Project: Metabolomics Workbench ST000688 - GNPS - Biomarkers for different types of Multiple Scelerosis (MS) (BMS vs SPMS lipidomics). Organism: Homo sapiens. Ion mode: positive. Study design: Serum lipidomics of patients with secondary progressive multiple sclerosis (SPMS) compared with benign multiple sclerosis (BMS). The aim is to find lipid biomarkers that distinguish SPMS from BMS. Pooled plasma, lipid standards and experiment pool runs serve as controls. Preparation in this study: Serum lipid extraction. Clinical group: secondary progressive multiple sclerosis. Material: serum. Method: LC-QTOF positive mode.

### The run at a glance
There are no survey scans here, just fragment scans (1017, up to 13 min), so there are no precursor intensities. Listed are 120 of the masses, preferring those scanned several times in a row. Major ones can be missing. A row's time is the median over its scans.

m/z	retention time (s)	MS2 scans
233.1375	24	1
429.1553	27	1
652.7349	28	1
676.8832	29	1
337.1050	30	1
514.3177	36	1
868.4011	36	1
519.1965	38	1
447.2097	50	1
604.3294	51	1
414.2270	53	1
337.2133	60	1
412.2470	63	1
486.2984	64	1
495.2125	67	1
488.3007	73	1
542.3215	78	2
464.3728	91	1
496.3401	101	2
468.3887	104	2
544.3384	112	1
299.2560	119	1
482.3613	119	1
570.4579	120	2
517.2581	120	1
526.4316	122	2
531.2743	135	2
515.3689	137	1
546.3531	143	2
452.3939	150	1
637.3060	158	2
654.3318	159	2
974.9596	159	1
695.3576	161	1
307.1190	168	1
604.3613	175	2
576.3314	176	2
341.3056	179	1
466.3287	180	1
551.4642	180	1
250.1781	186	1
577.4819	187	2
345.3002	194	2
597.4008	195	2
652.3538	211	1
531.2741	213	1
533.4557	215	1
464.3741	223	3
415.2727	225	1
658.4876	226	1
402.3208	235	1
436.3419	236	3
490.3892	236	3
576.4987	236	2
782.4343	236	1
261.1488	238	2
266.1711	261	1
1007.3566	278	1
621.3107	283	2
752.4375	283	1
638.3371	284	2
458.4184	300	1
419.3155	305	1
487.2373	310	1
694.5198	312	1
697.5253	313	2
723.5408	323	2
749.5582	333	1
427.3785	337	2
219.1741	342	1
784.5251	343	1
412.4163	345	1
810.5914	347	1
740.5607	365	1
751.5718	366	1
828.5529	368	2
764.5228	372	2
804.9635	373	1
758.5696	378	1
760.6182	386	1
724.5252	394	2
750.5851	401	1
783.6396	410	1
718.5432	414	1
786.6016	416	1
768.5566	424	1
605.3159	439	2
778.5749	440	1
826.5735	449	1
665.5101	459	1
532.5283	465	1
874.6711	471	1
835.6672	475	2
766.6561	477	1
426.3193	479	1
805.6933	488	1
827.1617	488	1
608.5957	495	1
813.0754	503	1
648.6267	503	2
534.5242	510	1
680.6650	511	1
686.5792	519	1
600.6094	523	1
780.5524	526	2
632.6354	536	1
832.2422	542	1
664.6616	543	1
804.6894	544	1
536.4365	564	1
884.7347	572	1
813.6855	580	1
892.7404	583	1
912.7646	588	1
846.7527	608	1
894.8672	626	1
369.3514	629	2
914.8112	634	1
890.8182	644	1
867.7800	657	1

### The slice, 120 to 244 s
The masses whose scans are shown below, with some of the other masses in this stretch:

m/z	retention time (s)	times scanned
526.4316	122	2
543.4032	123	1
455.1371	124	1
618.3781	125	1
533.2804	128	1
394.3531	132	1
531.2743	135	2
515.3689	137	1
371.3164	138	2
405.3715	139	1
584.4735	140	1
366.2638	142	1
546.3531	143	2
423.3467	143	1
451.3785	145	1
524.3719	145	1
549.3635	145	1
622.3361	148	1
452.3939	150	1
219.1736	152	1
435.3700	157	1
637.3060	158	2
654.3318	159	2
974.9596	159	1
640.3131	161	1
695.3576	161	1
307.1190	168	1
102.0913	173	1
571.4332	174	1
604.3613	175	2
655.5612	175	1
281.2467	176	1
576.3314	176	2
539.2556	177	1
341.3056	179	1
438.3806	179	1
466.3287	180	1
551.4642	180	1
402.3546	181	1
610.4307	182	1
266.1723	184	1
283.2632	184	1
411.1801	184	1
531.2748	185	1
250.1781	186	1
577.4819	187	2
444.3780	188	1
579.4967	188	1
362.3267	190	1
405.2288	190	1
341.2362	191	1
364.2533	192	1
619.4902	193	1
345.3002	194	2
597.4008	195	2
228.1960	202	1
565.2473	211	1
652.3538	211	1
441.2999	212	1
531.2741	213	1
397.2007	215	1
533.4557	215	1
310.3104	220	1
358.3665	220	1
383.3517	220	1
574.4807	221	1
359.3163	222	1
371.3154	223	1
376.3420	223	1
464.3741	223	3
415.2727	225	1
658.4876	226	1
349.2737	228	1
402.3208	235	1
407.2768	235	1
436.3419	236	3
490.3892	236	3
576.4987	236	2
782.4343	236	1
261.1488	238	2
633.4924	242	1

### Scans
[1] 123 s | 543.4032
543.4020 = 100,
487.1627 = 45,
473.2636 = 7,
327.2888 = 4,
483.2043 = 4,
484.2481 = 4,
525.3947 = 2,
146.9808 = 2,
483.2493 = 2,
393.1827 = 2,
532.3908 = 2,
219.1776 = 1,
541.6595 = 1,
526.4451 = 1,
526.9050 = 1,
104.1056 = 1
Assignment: Ion formula probably C32H56NaO5+. Another ion of the same compound would help confirm this.

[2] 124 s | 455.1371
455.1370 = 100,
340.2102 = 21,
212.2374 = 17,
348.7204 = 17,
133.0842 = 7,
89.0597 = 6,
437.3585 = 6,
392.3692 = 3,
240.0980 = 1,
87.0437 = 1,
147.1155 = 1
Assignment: By mass alone: 89.0597 C4H9O2+, 87.0437 C4H7O2+. Commonly read as 89.0597 (polyethylene glycol unit), though other structures fit. No confident formula. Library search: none.

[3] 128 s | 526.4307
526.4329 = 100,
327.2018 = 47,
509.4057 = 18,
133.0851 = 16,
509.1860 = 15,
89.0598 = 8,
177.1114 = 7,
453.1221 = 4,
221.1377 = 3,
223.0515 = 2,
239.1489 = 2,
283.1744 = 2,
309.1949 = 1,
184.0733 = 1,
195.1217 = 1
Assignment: Likely formula C27H56O8 ([M+NH4]+, ion C27H60NO8+). Estimated probability 0.92.
Peak formulas, by exact mass: 526.4329 precursor; 509.4057 C27H57O8+ (NH3 lost); 327.2018 C14H31O8+ (C13H29N lost)

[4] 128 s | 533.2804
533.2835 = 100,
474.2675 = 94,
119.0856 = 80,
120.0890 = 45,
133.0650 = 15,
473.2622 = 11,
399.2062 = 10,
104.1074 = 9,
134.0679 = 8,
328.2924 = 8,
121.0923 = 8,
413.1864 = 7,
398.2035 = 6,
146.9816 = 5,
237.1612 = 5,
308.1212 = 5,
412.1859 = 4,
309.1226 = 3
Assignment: By mass alone: 119.0856 C9H11+, 104.1074 C5H14NO+. No confident formula. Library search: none.

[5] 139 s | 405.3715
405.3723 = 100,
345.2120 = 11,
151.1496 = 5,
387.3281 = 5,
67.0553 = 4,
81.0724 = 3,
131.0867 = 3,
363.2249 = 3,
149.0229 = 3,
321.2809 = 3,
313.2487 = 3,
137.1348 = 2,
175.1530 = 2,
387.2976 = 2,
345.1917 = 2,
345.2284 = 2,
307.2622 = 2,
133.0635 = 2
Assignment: Ion formula probably C27H49O2+. This scan alone may not settle the call.

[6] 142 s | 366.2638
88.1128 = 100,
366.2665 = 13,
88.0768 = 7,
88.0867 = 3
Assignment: By mass alone: 88.1128 C5H14N+. Formula candidates: C21H36NO4+, score 0.71. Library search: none.

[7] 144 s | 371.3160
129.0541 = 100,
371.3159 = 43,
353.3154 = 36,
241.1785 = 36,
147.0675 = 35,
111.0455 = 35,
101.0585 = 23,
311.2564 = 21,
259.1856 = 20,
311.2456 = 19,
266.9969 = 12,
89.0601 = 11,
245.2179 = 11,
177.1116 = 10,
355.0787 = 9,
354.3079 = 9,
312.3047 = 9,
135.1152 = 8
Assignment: The ion is C22H43O4+. Estimated probability 0.98.
Peak formulas, by exact mass: 371.3159 precursor; 311.2564 C19H35O3+ (C3H8O lost); 241.1785 C14H25O3+ (C8H18O lost); 129.0541 C6H9O3+; 101.0585 C5H9O2+

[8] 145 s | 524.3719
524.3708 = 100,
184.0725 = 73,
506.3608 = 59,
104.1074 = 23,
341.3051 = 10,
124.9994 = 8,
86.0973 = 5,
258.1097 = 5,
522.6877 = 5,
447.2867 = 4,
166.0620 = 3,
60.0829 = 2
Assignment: lysophosphatidylcholine; LPC 18:0; C26H54NO7P; [M+H]+.
Peak formulas, by exact mass: 524.3708 precursor; 506.3608 C26H53NO6P+ (H2O lost); 447.2867 C23H44O6P+; 341.3051 C21H41O3+ (C5H14NO4P lost); 258.1097 C8H21NO6P+; 184.0725 C5H15NO4P+; 166.0620 C5H13NO3P+; 124.9994 C2H6O4P+; 104.1074 C5H14NO+; 86.0973 C5H12N+

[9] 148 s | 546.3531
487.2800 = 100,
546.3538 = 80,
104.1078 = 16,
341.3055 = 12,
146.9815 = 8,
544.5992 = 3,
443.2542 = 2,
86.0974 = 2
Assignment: Appears at about the same time as scan 8, and the two masses fit one molecule, C26H54NO7P, as [M+H]+ there and [M+Na]+ here. C26H54NO7P, seen as [M+Na]+: LPC 18:0. The spectrum gives chain length, not branching or attachment site.
Peak formulas, by exact mass: 546.3538 precursor; 487.2800 C23H45NaO7P+ (C3H9N lost); 443.2542 C21H41NaO6P+ (C5H13NO lost); 341.3055 C21H41O3+; 146.9815 C2H5NaO4P+; 104.1078 C5H14NO+

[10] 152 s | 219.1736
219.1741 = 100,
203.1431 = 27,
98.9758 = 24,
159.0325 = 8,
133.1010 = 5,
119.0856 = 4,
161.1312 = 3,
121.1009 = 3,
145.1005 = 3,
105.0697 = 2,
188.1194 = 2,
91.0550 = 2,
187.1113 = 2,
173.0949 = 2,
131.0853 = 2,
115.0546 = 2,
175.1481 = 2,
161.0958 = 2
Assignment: The ion is C15H23O+. Estimated probability 1.00.
Peak formulas, by exact mass: 219.1741 precursor; 203.1431 C14H19O+ (CH4 lost); 175.1481 C13H19+ (C2H4O lost); 161.1312 C12H17+ (C3H6O lost); 161.0958 C11H13O+ (C4H10 lost); 145.1005 C11H13+ (C4H10O lost); 133.1010 C10H13+ (C5H10O lost); 131.0853 C10H11+ (C5H12O lost); 121.1009 C9H13+ (C6H10O lost); 119.0856 C9H11+ (C6H12O lost); 115.0546 C9H7+; 105.0697 C8H9+ (C7H14O lost); 91.0550 C7H7+ (C8H16O lost)

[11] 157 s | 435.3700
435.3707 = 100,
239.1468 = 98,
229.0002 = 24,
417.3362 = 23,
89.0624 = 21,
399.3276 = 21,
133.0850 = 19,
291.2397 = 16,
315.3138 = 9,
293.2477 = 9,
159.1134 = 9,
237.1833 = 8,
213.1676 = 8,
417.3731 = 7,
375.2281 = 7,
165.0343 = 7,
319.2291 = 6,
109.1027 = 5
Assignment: Ion formula probably C24H51O6+. The call may need more than this one scan.

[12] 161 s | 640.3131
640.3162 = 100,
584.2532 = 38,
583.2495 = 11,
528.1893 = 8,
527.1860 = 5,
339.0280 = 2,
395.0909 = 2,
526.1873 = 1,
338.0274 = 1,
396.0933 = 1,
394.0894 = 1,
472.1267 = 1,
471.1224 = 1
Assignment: Losses from the precursor: C4H8 to 584.2532. Formula candidates: C28H50NO15+, score 0.08. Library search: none.

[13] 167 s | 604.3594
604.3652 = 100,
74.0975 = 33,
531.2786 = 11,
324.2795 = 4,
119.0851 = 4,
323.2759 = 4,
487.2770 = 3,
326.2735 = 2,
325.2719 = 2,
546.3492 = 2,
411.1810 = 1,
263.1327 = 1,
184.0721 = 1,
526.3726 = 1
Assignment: By mass alone: 119.0851 C9H11+, 74.0975 C4H12N+. No confident formula. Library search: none.

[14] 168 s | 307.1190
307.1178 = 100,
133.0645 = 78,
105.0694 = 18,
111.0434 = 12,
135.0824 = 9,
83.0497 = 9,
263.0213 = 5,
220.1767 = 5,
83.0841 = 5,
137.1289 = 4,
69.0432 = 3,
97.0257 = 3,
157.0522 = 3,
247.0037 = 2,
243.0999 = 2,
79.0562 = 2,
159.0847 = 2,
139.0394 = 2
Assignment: The ion is C16H19O6+. Estimated probability 0.96.
Peak formulas, by exact mass: 307.1178 precursor; 133.0645 C9H9O+ (C7H10O5 lost); 111.0434 C6H7O2+ (C10H12O4 lost); 105.0694 C8H9+; 83.0497 C5H7O+

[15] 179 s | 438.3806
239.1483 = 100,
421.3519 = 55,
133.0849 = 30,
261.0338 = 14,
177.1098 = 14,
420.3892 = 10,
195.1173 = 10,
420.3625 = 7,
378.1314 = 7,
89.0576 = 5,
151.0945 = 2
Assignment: Likely formula C23H48O6 ([M+NH4]+, ion C23H52NO6+). Estimated probability 0.96. Likely class: Organooxygen compounds.
Ranked candidates for C23H48O6 [M+NH4]+: 20% 2-[2-[2-[2-(2-tridecoxyethoxy)ethoxy]ethoxy]ethoxy]ethanol, CCCCCCCCCCCCCOCCOCCOCCOCCOCCO; 8% CCCCCCCCCCCC(C)OCCOCCOCCOCCOCCO (in silico); 3% CC(C)CC(C)CCCC(C)CCOCCOCCOCCOCCOCCO; 69% not listed
Peak formulas, by exact mass: 421.3519 C23H49O6+ (NH3 lost); 239.1483 C10H23O6+ (C13H29N lost)

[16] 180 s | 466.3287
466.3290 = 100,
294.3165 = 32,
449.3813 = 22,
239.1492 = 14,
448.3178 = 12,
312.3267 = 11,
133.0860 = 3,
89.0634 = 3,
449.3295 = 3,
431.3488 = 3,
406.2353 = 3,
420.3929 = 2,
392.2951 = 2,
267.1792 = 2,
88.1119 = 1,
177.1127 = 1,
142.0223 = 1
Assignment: Likely the lipid LPE O-18:1 (C23H48NO6P, [M+H]+). Estimated probability 0.84.
Peak formulas, by exact mass: 466.3290 precursor; 448.3178 C23H47NO5P+ (H2O lost); 312.3267 C20H42NO+ (C3H7O5P lost); 294.3165 C20H40N+ (C3H9O6P lost)

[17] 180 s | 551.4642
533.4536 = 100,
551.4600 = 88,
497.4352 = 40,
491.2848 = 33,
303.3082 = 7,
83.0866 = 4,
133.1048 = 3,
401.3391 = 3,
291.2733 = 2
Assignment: Ion formula probably C34H63O5+. Estimated probability 0.69.
Ranked candidates for C34H62O5 [M+H]+: 10% CCC(C)CC(C)CC(C)C(=O)C=C(O)C(C)CC(C)CC=CC(C)C(O)C(C)C(O)CC1CCC(C)(C)O1; 3% CCCCCCCCCCCC(O)C1CCC(C(O)CCCCCCCCCCCCC2=CC(C)OC2=O)O1 (in silico); 87% not listed
Peak formulas, by exact mass: 551.4600 precursor; 533.4536 C34H61O4+ (H2O lost); 497.4352 C34H57O2+ (3 H2O lost)

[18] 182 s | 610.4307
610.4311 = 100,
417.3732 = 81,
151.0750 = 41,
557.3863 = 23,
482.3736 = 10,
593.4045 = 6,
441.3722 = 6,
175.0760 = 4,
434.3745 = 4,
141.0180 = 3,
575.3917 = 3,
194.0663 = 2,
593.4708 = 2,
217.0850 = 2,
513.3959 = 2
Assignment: Likely formula C34H56O8 ([M+NH4]+, ion C34H60NO8+). Estimated probability 1.00.
Ranked candidates for C34H56O8 [M+NH4]+: 19% Cc1c(OC2OC(C(=O)O)C(O)C(O)C2O)cc2c(c1C)OC(C)(CCCC(C)CCCC(C)CCCC(C)C)CC2 (in silico); 81% not listed
Peak formulas, by exact mass: 610.4311 precursor; 593.4045 C34H57O8+ (NH3 lost); 557.3863 C34H53O6+ (2 H2O + NH3 lost); 482.3736 C32H50O3+•; 441.3722 C30H49O2+ (C4H11NO6 lost); 417.3732 C28H49O2+ (C6H11NO6 lost); 175.0760 C11H11O2+; 151.0750 C9H11O2+

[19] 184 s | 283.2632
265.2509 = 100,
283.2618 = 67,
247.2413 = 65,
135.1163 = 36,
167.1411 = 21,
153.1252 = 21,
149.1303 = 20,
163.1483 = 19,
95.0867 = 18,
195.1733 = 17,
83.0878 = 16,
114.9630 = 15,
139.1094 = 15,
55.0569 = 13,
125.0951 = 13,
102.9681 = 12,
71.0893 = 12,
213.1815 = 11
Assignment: The ion is C18H35O2+. May be an in-source fragment. Estimated probability 1.00.
Peak formulas, by exact mass: 283.2618 precursor; 265.2509 C18H33O+ (H2O lost); 247.2413 C18H31+ (2 H2O lost); 195.1733 C13H23O+ (C5H12O lost); 135.1163 C10H15+; 125.0951 C8H13O+ (C10H22O lost)

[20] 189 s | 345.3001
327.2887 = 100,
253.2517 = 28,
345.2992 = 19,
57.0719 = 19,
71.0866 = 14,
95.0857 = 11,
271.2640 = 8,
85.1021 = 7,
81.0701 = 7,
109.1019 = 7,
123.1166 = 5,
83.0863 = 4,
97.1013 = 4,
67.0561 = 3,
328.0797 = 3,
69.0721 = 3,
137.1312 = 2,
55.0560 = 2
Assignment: The ion is C20H41O4+. Estimated probability 1.00. Likely class: Glycerolipids.
Peak formulas, by exact mass: 345.2992 precursor; 327.2887 C20H39O3+ (H2O lost); 271.2640 C17H35O2+ (C3H6O2 lost); 253.2517 C17H33O+ (C3H8O3 lost); 123.1166 C9H15+; 109.1019 C8H13+; 97.1013 C7H13+; 95.0857 C7H11+; 85.1021 C6H13+; 83.0863 C6H11+; 81.0701 C6H9+; 71.0866 C5H11+

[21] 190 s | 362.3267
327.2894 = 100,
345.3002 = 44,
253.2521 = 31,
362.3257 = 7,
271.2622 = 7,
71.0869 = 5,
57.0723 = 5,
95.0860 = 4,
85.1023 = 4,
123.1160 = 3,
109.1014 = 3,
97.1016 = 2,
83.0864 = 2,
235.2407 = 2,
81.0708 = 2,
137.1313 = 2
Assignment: Likely the lipid MG 17:0 (C20H40O4, [M+NH4]+). Estimated probability 0.83.
Peak formulas, by exact mass: 362.3257 precursor; 345.3002 C20H41O4+ (NH3 lost); 327.2894 C20H39O3+ (H2O + NH3 lost); 271.2622 C17H35O2+ (C3H9NO2 lost); 253.2521 C17H33O+; 95.0860 C7H11+

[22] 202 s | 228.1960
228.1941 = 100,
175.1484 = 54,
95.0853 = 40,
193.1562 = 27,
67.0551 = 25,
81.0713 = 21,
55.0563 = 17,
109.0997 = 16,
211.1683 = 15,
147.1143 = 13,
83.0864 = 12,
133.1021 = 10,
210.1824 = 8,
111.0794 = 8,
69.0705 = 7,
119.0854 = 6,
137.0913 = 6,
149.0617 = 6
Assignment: The ion is C13H26NO2+. Estimated probability 1.00. Likely class: Fatty Acyls.
Peak formulas, by exact mass: 228.1941 precursor; 211.1683 C13H23O2+ (NH3 lost); 175.1484 C13H19+ (2 H2O + NH3 lost); 133.1021 C10H13+; 119.0854 C9H11+; 111.0794 C7H11O+ (C6H15NO lost); 95.0853 C7H11+ (C6H15NO2 lost); 83.0864 C6H11+ (C7H15NO2 lost); 69.0705 C5H9+ (C8H17NO2 lost); 67.0551 C5H7+ (C8H19NO2 lost)

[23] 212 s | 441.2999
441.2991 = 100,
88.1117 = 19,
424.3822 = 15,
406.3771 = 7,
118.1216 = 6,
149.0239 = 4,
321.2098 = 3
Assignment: The ion is C26H42NaO4+. Another ion of the same compound would help confirm this.

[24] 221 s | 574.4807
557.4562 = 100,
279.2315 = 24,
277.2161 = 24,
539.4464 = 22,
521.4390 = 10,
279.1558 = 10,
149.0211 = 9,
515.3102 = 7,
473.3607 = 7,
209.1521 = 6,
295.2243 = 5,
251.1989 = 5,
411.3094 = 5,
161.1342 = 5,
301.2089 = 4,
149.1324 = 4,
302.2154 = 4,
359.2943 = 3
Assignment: The ion is C36H64NO4+. Estimated probability 0.99.
Peak formulas, by exact mass: 557.4562 C36H61O4+ (NH3 lost); 539.4464 C36H59O3+ (H2O + NH3 lost); 473.3607 C30H49O4+ (C6H15N lost); 279.2315 C18H31O2+; 277.2161 C18H29O2+; 251.1989 C16H27O2+; 209.1521 C13H21O2+; 149.1324 C11H17+

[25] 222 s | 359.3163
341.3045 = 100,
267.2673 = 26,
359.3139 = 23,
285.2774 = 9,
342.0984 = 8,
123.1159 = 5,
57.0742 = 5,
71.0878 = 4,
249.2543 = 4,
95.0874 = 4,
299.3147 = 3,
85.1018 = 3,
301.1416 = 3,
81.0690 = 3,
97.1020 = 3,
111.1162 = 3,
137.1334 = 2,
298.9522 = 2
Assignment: The ion is C21H43O4+. Estimated probability 1.00.
Peak formulas, by exact mass: 359.3139 precursor; 341.3045 C21H41O3+ (H2O lost); 285.2774 C18H37O2+ (C3H6O2 lost); 267.2673 C18H35O+ (C3H8O3 lost); 123.1159 C9H15+

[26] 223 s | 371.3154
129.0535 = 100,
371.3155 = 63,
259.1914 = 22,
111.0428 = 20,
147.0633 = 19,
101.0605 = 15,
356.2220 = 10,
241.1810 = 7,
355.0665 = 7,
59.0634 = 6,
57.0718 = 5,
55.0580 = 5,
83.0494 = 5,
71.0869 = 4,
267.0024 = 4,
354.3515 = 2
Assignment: C22H42O4, seen as [M+H]+. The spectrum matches Di(2-ethylhexyl) adipate, CCCCC(CC)COC(=O)CCCCC(=O)OCC(CC)CCCC (MSI level 2).
Peak formulas, by exact mass: 371.3155 precursor; 259.1914 C14H27O4+ (*OC(=O)CCCCC(=O)OCC(CC)CCCC); 241.1810 C14H25O3+ (*C(=O)CCCCC(=O)OCC(CC)CCCC); 129.0535 C6H9O3+; 101.0605 C5H9O2+; 83.0494 C5H7O+

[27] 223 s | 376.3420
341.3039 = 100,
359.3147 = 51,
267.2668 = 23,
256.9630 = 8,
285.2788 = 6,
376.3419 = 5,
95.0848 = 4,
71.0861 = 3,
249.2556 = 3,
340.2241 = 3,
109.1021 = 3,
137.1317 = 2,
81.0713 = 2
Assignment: Likely formula C21H42O4 ([M+NH4]+, ion C21H46NO4+). Estimated probability 1.00. Likely class: Glycerolipids.
Peak formulas, by exact mass: 376.3419 precursor; 359.3147 C21H43O4+ (NH3 lost); 341.3039 C21H41O3+ (H2O + NH3 lost); 285.2788 C18H37O2+ (C3H9NO2 lost); 267.2668 C18H35O+; 95.0848 C7H11+

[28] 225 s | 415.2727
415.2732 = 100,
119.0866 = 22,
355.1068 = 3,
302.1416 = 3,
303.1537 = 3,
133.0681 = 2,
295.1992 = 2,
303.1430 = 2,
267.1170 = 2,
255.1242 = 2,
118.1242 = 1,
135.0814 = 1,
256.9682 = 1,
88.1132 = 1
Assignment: By mass alone: 135.0814 C9H11O+, 119.0866 C9H11+. No confident formula. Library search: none.

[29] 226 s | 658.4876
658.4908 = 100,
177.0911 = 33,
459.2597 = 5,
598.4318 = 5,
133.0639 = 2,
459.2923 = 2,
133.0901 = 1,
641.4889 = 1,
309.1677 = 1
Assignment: Formula candidates: C36H68NO9+, score 0.65. Under C36H68NO9+: peaks explained: 598.4318 C33H60NO8+, 459.2923 C24H43O8+, 459.2597 C23H39O9+, 177.0911 C11H13O2+, 133.0639 C9H9O+. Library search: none.

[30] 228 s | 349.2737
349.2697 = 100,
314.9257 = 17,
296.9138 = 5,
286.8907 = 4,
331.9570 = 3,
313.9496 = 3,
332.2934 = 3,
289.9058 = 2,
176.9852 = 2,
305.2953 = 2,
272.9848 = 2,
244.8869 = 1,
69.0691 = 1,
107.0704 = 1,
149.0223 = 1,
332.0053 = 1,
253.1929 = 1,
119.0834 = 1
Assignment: By mass alone: 107.0704 C4H11O3+, 69.0691 C5H9+. No confident formula. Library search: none.

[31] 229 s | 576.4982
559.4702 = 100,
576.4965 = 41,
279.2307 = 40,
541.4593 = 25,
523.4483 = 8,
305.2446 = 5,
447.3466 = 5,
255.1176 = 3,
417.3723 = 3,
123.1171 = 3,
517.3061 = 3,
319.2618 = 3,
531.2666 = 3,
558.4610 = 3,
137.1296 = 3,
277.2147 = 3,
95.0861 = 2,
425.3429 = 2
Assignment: Likely formula C36H62O4 ([M+NH4]+, ion C36H66NO4+). Estimated probability 0.95.
Peak formulas, by exact mass: 576.4965 precursor; 559.4702 C36H63O4+ (NH3 lost); 541.4593 C36H61O3+ (H2O + NH3 lost); 523.4483 C36H59O2+ (2 H2O + NH3 lost); 447.3466 C28H47O4+ (C8H19N lost); 279.2307 C18H31O2+

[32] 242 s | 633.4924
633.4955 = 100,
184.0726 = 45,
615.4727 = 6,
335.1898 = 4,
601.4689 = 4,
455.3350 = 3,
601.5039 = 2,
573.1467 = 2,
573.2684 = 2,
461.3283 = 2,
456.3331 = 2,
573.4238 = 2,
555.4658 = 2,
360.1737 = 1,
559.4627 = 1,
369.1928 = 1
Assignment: Likely formula C34H69N2O6P ([M+H]+, ion C34H70N2O6P+). This scan alone may not settle the call. Estimated probability 0.78.
Peak formulas, by exact mass: 633.4955 precursor; 601.4689 C33H66N2O5P+ (CH4O lost); 184.0726 C5H15NO4P+

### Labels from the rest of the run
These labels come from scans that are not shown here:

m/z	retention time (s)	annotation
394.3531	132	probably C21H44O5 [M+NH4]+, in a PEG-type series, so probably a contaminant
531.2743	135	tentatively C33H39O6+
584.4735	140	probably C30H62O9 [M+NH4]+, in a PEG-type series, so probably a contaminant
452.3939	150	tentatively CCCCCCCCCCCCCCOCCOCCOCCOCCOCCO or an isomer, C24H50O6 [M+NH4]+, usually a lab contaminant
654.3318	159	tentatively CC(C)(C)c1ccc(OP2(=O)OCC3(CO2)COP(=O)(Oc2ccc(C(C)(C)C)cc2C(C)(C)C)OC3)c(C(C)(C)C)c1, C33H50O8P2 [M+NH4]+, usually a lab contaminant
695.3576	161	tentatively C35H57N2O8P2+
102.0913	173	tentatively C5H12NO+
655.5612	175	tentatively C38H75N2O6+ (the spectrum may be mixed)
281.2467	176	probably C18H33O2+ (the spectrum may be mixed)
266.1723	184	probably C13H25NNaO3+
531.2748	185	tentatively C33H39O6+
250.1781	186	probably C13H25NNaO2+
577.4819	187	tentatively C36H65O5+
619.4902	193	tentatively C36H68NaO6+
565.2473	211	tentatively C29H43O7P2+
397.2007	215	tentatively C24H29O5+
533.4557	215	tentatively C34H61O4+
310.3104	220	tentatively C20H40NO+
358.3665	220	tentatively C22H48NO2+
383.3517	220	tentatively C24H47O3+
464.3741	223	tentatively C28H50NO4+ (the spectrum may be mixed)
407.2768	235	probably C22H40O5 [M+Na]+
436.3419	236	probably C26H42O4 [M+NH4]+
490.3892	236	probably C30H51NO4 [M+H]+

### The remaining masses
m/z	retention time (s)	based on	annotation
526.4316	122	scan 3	probably C27H56O8 [M+NH4]+, in a PEG-type series, so probably a contaminant
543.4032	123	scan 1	tentatively C32H56NaO5+
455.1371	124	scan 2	no label
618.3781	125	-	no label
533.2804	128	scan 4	no label
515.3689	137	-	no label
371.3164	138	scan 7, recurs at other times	C22H43O4+ (perhaps background, or a peak's tail)
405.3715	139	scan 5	tentatively C27H49O2+
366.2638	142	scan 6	no label
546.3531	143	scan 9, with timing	probably [M+Na]+ of the molecule that gives 524.3719 (LPC 18:0)
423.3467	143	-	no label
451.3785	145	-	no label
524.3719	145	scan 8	LPC 18:0, C26H54NO7P [M+H]+
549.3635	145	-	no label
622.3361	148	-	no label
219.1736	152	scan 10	C15H23O+
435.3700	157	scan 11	tentatively C24H51O6+
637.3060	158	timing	probably [M+H]+ of the molecule that gives 654.3318 (C33H50O8P2), usually a lab contaminant
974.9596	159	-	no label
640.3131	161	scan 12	no label
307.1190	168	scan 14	C16H19O6+
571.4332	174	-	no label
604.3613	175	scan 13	no label
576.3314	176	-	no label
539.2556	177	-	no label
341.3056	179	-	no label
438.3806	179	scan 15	probably C23H48O6 [M+NH4]+
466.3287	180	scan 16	likely LPE O-18:1, C23H48NO6P [M+H]+
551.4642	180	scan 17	tentatively C34H63O5+
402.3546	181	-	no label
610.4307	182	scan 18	probably C34H56O8 [M+NH4]+
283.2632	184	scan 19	C18H35O2+
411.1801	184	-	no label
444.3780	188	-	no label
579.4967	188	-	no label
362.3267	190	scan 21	likely MG 17:0, C20H40O4 [M+NH4]+
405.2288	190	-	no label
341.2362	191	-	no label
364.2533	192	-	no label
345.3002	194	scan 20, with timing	probably [M+H]+ of the molecule that gives 362.3267 (likely MG 17:0)
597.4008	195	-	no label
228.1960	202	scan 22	C13H26NO2+
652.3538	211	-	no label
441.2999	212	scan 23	probably C26H42NaO4+
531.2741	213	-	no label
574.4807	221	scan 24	C36H64NO4+
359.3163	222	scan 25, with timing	probably [M+H]+ of the molecule that gives 376.3420 (C21H42O4)
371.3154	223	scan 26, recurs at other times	putatively Di(2-ethylhexyl) adipate, C22H42O4 [M+H]+, usually a lab contaminant (perhaps background, or a peak's tail)
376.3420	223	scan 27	probably C21H42O4 [M+NH4]+
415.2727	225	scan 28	no label
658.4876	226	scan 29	no label
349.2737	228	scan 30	no label
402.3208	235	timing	probably [M+NH4]+ of the molecule that gives 407.2768 (C22H40O5)
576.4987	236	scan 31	probably C36H62O4 [M+NH4]+
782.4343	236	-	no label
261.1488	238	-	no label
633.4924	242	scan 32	probably C34H69N2O6P [M+H]+

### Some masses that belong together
- At 145 s, 2 masses probably come from one molecule, LPC 18:0 (C26H54NO7P): 524.3719 [M+H]+ and 546.3531 [M+Na]+.
- At 159 s, 2 masses probably come from one molecule, tentatively CC(C)(C)c1ccc(OP2(=O)OCC3(CO2)COP(=O)(Oc2ccc(C(C)(C)C)cc2C(C)(C)C)OC3)c(C(C)(C)C)c1 (C33H50O8P2), usually a lab contaminant: 654.3318 [M+NH4]+ and 637.3060 [M+H]+.
- At 190 s, 2 masses probably come from one molecule, likely MG 17:0 (C20H40O4): 362.3267 [M+NH4]+ and 345.3002 [M+H]+.
- At 223 s, 2 masses probably come from one molecule, C21H42O4: 376.3420 [M+NH4]+ and 359.3163 [M+H]+.
- At 235 s, 2 masses probably come from one molecule, C22H40O5: 407.2768 [M+Na]+ and 402.3208 [M+NH4]+.